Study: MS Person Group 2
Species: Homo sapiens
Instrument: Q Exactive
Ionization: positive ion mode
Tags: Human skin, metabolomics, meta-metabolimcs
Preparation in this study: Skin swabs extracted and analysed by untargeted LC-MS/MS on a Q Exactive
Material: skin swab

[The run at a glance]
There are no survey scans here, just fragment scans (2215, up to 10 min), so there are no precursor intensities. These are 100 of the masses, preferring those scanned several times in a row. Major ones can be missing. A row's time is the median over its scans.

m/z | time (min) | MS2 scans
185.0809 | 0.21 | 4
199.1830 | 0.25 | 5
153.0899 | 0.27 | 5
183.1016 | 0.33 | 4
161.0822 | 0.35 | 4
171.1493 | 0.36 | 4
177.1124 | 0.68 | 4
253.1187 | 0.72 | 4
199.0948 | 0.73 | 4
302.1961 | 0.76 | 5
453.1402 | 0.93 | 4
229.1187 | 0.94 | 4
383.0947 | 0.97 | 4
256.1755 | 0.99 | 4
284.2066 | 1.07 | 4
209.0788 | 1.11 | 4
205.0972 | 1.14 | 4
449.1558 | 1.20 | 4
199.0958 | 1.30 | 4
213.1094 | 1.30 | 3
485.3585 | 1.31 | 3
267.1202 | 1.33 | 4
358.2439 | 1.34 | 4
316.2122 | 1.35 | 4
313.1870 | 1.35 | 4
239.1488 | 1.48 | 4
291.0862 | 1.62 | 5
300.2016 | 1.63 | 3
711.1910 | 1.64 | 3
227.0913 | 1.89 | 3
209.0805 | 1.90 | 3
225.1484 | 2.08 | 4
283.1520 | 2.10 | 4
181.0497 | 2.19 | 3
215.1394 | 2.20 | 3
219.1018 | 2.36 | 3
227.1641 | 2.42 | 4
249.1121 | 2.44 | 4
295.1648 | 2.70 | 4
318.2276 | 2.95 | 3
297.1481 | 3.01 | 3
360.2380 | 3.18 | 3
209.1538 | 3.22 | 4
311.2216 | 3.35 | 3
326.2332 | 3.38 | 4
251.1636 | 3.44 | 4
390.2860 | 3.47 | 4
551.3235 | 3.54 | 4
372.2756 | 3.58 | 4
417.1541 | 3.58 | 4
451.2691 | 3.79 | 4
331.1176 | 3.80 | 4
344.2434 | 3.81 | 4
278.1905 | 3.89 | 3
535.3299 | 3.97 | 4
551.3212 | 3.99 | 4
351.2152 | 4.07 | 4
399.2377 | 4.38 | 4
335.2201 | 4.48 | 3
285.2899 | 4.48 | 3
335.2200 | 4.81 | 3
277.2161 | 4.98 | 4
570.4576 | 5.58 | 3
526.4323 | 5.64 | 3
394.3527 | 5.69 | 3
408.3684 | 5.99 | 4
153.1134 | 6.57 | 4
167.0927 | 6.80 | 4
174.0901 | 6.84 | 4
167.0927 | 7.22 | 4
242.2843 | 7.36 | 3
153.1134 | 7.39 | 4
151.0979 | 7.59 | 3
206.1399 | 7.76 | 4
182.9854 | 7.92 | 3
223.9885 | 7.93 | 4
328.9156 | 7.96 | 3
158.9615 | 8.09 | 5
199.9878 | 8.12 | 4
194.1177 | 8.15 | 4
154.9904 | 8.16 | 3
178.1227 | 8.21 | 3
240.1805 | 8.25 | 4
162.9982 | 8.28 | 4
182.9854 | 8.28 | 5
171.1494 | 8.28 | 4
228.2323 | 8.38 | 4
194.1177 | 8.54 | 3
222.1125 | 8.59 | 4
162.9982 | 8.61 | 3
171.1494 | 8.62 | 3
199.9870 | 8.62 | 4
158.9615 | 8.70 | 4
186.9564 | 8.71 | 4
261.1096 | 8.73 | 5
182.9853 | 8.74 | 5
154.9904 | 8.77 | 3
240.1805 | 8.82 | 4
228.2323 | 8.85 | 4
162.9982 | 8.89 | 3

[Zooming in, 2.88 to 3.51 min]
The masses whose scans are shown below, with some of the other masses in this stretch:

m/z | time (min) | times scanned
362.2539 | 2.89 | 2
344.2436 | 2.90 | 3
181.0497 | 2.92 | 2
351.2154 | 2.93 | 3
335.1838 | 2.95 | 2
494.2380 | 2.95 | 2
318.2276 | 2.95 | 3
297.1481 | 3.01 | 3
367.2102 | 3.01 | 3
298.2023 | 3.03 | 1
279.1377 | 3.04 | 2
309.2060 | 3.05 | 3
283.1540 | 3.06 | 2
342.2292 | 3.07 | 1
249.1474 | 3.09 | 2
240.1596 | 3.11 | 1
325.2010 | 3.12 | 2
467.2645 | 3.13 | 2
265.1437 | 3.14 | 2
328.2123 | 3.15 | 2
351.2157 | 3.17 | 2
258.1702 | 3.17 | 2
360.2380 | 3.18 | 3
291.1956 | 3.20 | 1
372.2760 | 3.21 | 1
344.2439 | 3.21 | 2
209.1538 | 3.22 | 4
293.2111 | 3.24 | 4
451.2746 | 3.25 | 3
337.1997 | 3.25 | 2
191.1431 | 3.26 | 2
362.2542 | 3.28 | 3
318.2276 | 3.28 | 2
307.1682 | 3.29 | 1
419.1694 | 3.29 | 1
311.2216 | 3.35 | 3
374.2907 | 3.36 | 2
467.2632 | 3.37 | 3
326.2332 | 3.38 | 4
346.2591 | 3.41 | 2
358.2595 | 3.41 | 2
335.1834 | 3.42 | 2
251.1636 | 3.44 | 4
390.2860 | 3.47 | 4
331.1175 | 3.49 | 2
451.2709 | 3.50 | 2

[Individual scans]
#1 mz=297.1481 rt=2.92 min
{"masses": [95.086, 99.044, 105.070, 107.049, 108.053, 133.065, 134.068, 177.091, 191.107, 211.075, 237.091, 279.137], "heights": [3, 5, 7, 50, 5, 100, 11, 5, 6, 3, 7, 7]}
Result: Peaks explained: 237.091 C16H13O2+, 191.107 C12H15O2+, 133.065 C9H9O+, 107.049 C7H7O+, 105.070 C8H9+, 99.044 C5H7O2+. Ion formula C19H21O3+; adduct and structure open.

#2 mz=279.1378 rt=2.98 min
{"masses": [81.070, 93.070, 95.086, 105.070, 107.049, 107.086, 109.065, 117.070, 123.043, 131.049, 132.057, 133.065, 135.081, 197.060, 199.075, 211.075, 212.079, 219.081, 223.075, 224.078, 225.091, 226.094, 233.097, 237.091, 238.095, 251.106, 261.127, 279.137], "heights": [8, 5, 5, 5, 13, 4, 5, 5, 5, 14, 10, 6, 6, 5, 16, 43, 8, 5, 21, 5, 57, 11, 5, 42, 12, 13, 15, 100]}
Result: Ion formula C19H19O2+; adduct and structure open.

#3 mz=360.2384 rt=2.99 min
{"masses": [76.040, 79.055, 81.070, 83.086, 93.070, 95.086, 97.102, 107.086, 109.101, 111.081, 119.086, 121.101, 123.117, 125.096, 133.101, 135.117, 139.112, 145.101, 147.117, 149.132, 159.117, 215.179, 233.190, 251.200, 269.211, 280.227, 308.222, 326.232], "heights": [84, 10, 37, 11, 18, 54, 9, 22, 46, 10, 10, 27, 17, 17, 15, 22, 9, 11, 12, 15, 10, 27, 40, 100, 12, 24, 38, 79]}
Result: C18H34NO6+; most likely C18H33NO6 as [M+H]+. No structure assigned. Likely class: Carboxylic acids and derivatives.

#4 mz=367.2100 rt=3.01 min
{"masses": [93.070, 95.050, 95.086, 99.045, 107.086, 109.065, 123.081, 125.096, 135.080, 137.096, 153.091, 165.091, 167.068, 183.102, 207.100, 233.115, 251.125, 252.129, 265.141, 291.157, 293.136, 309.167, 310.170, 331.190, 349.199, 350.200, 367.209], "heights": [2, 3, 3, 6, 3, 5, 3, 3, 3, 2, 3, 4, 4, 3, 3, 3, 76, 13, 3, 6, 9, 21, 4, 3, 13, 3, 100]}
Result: Ion formula C18H32NaO6+; adduct and structure open. This ion alone may not settle the call.

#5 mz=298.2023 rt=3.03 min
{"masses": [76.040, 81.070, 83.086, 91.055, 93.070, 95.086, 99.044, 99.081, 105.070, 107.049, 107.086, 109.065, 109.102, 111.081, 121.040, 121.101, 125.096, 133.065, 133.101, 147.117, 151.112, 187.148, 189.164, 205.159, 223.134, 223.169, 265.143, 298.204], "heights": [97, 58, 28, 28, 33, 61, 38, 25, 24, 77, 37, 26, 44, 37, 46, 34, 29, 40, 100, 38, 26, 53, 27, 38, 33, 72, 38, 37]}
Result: Peaks explained: 223.169 C14H23O2+, 133.101 C10H13+, 107.049 C7H7O+, 95.086 C7H11+, 81.070 C6H9+, 76.040 C2H6NO2+. Ion formula C16H28NO4+; adduct and structure open. Likely class: Carboxylic acids and derivatives.

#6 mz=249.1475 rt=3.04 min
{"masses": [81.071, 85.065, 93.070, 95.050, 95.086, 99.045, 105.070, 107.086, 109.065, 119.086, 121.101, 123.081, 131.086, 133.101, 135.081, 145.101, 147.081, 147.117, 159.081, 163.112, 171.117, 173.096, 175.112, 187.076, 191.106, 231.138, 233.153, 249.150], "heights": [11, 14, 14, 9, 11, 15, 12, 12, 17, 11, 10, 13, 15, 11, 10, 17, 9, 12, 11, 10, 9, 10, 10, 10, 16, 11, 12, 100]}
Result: Assigned ions: 191.106 C12H15O2+, 145.101 C11H13+, 131.086 C10H11+, 109.065 C7H9O+. The ion is best explained as C15H21O3+.

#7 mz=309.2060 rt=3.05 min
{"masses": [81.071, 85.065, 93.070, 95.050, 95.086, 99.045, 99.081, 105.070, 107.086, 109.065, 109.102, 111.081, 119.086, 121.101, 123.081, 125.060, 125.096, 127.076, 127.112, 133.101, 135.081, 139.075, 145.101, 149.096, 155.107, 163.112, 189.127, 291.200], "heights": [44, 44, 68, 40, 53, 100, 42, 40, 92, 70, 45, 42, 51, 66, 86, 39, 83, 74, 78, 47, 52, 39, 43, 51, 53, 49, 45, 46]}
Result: Peaks explained: 127.112 C8H15O+, 107.086 C8H11+, 99.045 C5H7O2+. Ion formula C18H29O4+; adduct and structure open.

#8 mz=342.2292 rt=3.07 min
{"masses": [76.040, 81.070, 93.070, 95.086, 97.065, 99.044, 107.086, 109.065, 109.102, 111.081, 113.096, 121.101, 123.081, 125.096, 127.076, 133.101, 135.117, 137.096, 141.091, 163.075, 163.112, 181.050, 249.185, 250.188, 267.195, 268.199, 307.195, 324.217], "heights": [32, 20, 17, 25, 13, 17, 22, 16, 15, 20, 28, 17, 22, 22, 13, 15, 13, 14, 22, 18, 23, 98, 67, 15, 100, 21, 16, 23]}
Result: Ion formula probably C18H32NO5+.

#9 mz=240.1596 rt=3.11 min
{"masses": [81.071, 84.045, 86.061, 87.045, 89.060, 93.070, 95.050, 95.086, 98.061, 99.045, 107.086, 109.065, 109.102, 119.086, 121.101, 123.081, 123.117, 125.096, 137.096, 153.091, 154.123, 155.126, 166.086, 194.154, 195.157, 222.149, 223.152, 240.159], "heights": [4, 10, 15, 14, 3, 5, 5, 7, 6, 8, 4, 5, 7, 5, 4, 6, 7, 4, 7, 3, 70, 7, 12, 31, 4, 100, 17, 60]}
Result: Ion formula C13H22NO3+; adduct and structure open.

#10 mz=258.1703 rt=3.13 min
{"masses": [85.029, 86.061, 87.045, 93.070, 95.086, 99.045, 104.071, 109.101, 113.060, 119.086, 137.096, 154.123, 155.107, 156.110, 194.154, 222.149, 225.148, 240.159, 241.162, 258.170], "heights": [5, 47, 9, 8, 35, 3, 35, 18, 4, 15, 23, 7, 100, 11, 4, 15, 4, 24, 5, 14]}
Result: Assigned product ions: 155.107 C9H15O2+, 104.071 C4H10NO2+, 95.086 C7H11+, 86.061 C4H8NO+. C13H24NO4+; most likely C13H23NO4 as [M+H]+. No structure assigned.

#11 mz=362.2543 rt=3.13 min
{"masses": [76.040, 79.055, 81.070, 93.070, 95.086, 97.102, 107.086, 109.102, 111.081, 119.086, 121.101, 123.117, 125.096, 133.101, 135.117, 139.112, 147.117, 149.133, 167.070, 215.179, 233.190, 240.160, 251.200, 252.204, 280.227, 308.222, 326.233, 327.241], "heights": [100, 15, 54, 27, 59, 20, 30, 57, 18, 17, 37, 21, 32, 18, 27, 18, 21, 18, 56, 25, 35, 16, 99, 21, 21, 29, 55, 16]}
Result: Peaks explained: 251.200 C16H27O2+, 95.086 C7H11+, 76.040 C2H6NO2+. C18H36NO6+; most likely C18H35NO6 as [M+H]+. No structure assigned. Likely class: Carboxylic acids and derivatives.
Structure candidates for C18H35NO6 [M+H]+, most likely first: 16% O=C(O)CNC(=O)CCCCCCCC(O)C(O)CCCCCCO (in silico); 84% something else

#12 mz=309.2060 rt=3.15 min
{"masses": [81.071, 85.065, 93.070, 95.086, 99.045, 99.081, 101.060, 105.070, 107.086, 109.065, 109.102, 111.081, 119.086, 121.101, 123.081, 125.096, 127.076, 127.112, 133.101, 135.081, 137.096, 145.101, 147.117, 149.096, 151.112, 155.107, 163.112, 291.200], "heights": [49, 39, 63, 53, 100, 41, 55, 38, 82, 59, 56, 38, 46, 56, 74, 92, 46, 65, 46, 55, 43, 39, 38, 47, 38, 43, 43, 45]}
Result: Ion formula C18H29O4+; adduct and structure open.

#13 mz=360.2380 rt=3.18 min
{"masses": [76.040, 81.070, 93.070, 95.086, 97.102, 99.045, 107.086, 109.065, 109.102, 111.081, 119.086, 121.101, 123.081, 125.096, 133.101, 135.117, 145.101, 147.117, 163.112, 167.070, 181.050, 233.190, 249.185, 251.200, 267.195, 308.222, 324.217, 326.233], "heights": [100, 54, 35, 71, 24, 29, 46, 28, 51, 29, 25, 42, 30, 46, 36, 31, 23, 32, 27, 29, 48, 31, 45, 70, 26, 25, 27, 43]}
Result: C18H34NO6+; most likely C18H33NO6 as [M+H]+. No structure assigned. Likely class: Carboxylic acids and derivatives.

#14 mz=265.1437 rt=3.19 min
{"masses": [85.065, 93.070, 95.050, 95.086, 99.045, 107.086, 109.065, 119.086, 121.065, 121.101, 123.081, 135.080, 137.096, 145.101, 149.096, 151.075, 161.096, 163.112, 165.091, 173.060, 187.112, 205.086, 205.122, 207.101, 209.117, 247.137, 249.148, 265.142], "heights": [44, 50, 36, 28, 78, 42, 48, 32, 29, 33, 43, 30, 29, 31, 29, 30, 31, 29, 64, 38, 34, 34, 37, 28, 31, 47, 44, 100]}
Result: Assigned product ions: 165.091 C10H13O2+, 99.045 C5H7O2+. Ion formula C15H21O4+; adduct and structure open. Possibly formed in the source.

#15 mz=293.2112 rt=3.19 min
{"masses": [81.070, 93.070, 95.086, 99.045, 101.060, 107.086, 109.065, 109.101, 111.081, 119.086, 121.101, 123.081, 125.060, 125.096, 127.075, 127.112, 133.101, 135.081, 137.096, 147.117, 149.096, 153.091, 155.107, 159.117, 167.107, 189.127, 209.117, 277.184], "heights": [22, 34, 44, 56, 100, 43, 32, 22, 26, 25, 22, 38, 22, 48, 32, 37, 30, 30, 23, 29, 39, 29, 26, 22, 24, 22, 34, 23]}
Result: Ion formula C18H29O3+; adduct and structure open.

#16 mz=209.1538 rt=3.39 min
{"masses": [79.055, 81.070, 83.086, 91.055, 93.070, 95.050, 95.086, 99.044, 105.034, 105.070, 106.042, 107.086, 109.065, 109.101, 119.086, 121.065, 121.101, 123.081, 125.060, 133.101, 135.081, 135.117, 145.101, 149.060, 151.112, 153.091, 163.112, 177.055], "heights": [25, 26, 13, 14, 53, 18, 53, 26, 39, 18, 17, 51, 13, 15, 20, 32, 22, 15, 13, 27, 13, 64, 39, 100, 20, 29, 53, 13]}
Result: Ion formula C13H21O2+; adduct and structure open.

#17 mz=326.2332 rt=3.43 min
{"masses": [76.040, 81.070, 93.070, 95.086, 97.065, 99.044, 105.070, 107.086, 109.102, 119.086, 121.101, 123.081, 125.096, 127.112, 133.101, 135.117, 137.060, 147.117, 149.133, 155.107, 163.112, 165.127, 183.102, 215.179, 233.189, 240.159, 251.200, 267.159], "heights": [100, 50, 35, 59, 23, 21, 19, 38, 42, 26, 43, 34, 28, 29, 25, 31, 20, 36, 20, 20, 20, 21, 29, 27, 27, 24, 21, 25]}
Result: Ion formula probably C18H32NO4+. This scan alone may not settle the call.

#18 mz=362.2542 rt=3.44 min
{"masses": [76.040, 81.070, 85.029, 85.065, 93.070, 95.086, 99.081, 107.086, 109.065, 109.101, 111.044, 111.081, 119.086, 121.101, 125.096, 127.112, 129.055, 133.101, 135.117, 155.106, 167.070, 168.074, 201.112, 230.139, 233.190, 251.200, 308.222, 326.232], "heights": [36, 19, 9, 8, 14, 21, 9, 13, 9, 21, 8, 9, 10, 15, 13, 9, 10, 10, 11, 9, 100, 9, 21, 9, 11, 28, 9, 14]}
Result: C18H36NO6+; most likely C18H35NO6 as [M+H]+. No structure assigned.
Structure candidates for C18H35NO6 [M+H]+, most likely first: 19% O=C(O)CNC(=O)CCCCCCCC(O)C(O)CCCCCCO (in silico); 81% something else

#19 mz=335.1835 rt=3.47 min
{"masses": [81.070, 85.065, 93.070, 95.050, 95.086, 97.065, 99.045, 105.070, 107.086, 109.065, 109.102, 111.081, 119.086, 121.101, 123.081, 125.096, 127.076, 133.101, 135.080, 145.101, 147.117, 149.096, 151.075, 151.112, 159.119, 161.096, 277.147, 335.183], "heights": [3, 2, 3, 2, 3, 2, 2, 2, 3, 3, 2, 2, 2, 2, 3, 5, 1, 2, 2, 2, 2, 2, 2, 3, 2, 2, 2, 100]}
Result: C17H28NaO5+; most likely C17H28O5 as [M+Na]+. No structure assigned. This ion alone may not settle the call.

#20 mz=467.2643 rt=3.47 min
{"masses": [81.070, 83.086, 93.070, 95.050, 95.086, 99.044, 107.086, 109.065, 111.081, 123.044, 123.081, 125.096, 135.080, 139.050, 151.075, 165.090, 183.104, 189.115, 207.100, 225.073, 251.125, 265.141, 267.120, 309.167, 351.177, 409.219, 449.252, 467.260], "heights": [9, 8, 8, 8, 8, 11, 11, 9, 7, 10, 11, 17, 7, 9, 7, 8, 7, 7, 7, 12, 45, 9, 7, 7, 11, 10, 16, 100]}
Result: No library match. No formula scored well. By mass alone: 123.044 C7H7O2+, 109.065 C7H9O+, 107.086 C8H11+, 99.044 C5H7O2+, 81.070 C6H9+.

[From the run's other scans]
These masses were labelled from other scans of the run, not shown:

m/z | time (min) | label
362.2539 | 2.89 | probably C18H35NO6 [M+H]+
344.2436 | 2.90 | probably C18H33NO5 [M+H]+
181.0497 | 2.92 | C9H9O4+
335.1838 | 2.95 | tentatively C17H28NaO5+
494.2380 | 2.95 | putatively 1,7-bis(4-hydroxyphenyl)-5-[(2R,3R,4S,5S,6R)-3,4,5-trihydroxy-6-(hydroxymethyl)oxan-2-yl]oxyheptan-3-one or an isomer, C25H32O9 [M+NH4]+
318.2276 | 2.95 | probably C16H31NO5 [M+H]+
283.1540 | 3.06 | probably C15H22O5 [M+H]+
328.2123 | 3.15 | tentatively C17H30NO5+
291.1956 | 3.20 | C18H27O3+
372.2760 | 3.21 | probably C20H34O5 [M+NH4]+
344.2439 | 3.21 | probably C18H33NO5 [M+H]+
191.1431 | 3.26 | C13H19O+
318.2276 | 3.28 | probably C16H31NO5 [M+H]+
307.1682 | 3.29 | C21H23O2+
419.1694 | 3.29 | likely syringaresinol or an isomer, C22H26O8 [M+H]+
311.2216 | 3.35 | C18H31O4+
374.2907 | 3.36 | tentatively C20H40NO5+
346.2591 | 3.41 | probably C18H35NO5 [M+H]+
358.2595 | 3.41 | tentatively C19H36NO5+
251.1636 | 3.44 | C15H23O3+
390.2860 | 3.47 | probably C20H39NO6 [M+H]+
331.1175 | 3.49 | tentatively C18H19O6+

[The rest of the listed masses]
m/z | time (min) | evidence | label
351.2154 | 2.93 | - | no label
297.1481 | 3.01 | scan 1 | C19H21O3+
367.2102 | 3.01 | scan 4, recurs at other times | probably C18H32NaO6+ (perhaps background, or a peak's tail)
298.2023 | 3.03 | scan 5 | C16H28NO4+
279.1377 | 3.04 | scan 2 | C19H19O2+
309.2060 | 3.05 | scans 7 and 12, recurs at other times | C18H29O4+ (perhaps background, or a peak's tail)
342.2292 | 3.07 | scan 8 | tentatively C18H32NO5+
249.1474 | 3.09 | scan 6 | C15H21O3+
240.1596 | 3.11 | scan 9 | C13H22NO3+
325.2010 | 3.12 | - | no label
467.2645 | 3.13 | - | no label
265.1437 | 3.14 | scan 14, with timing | probably [M+H-H2O]+ of the molecule that gives 283.1540 (C15H22O5)
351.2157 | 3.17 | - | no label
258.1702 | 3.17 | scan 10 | probably C13H23NO4 [M+H]+
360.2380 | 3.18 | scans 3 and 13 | probably C18H33NO6 [M+H]+
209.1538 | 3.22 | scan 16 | C13H21O2+
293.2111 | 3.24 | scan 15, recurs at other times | C18H29O3+ (perhaps background, or a peak's tail)
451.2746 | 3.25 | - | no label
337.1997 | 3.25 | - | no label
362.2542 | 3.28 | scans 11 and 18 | probably C18H35NO6 [M+H]+
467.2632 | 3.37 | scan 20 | no label
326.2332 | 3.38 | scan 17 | tentatively C18H32NO4+
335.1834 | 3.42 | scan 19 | probably C17H28O5 [M+Na]+
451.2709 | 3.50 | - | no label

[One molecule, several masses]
- At 3.06 min, 2 masses probably come from one molecule, C15H22O5: 283.1540 [M+H]+ and 265.1437 [M+H-H2O]+.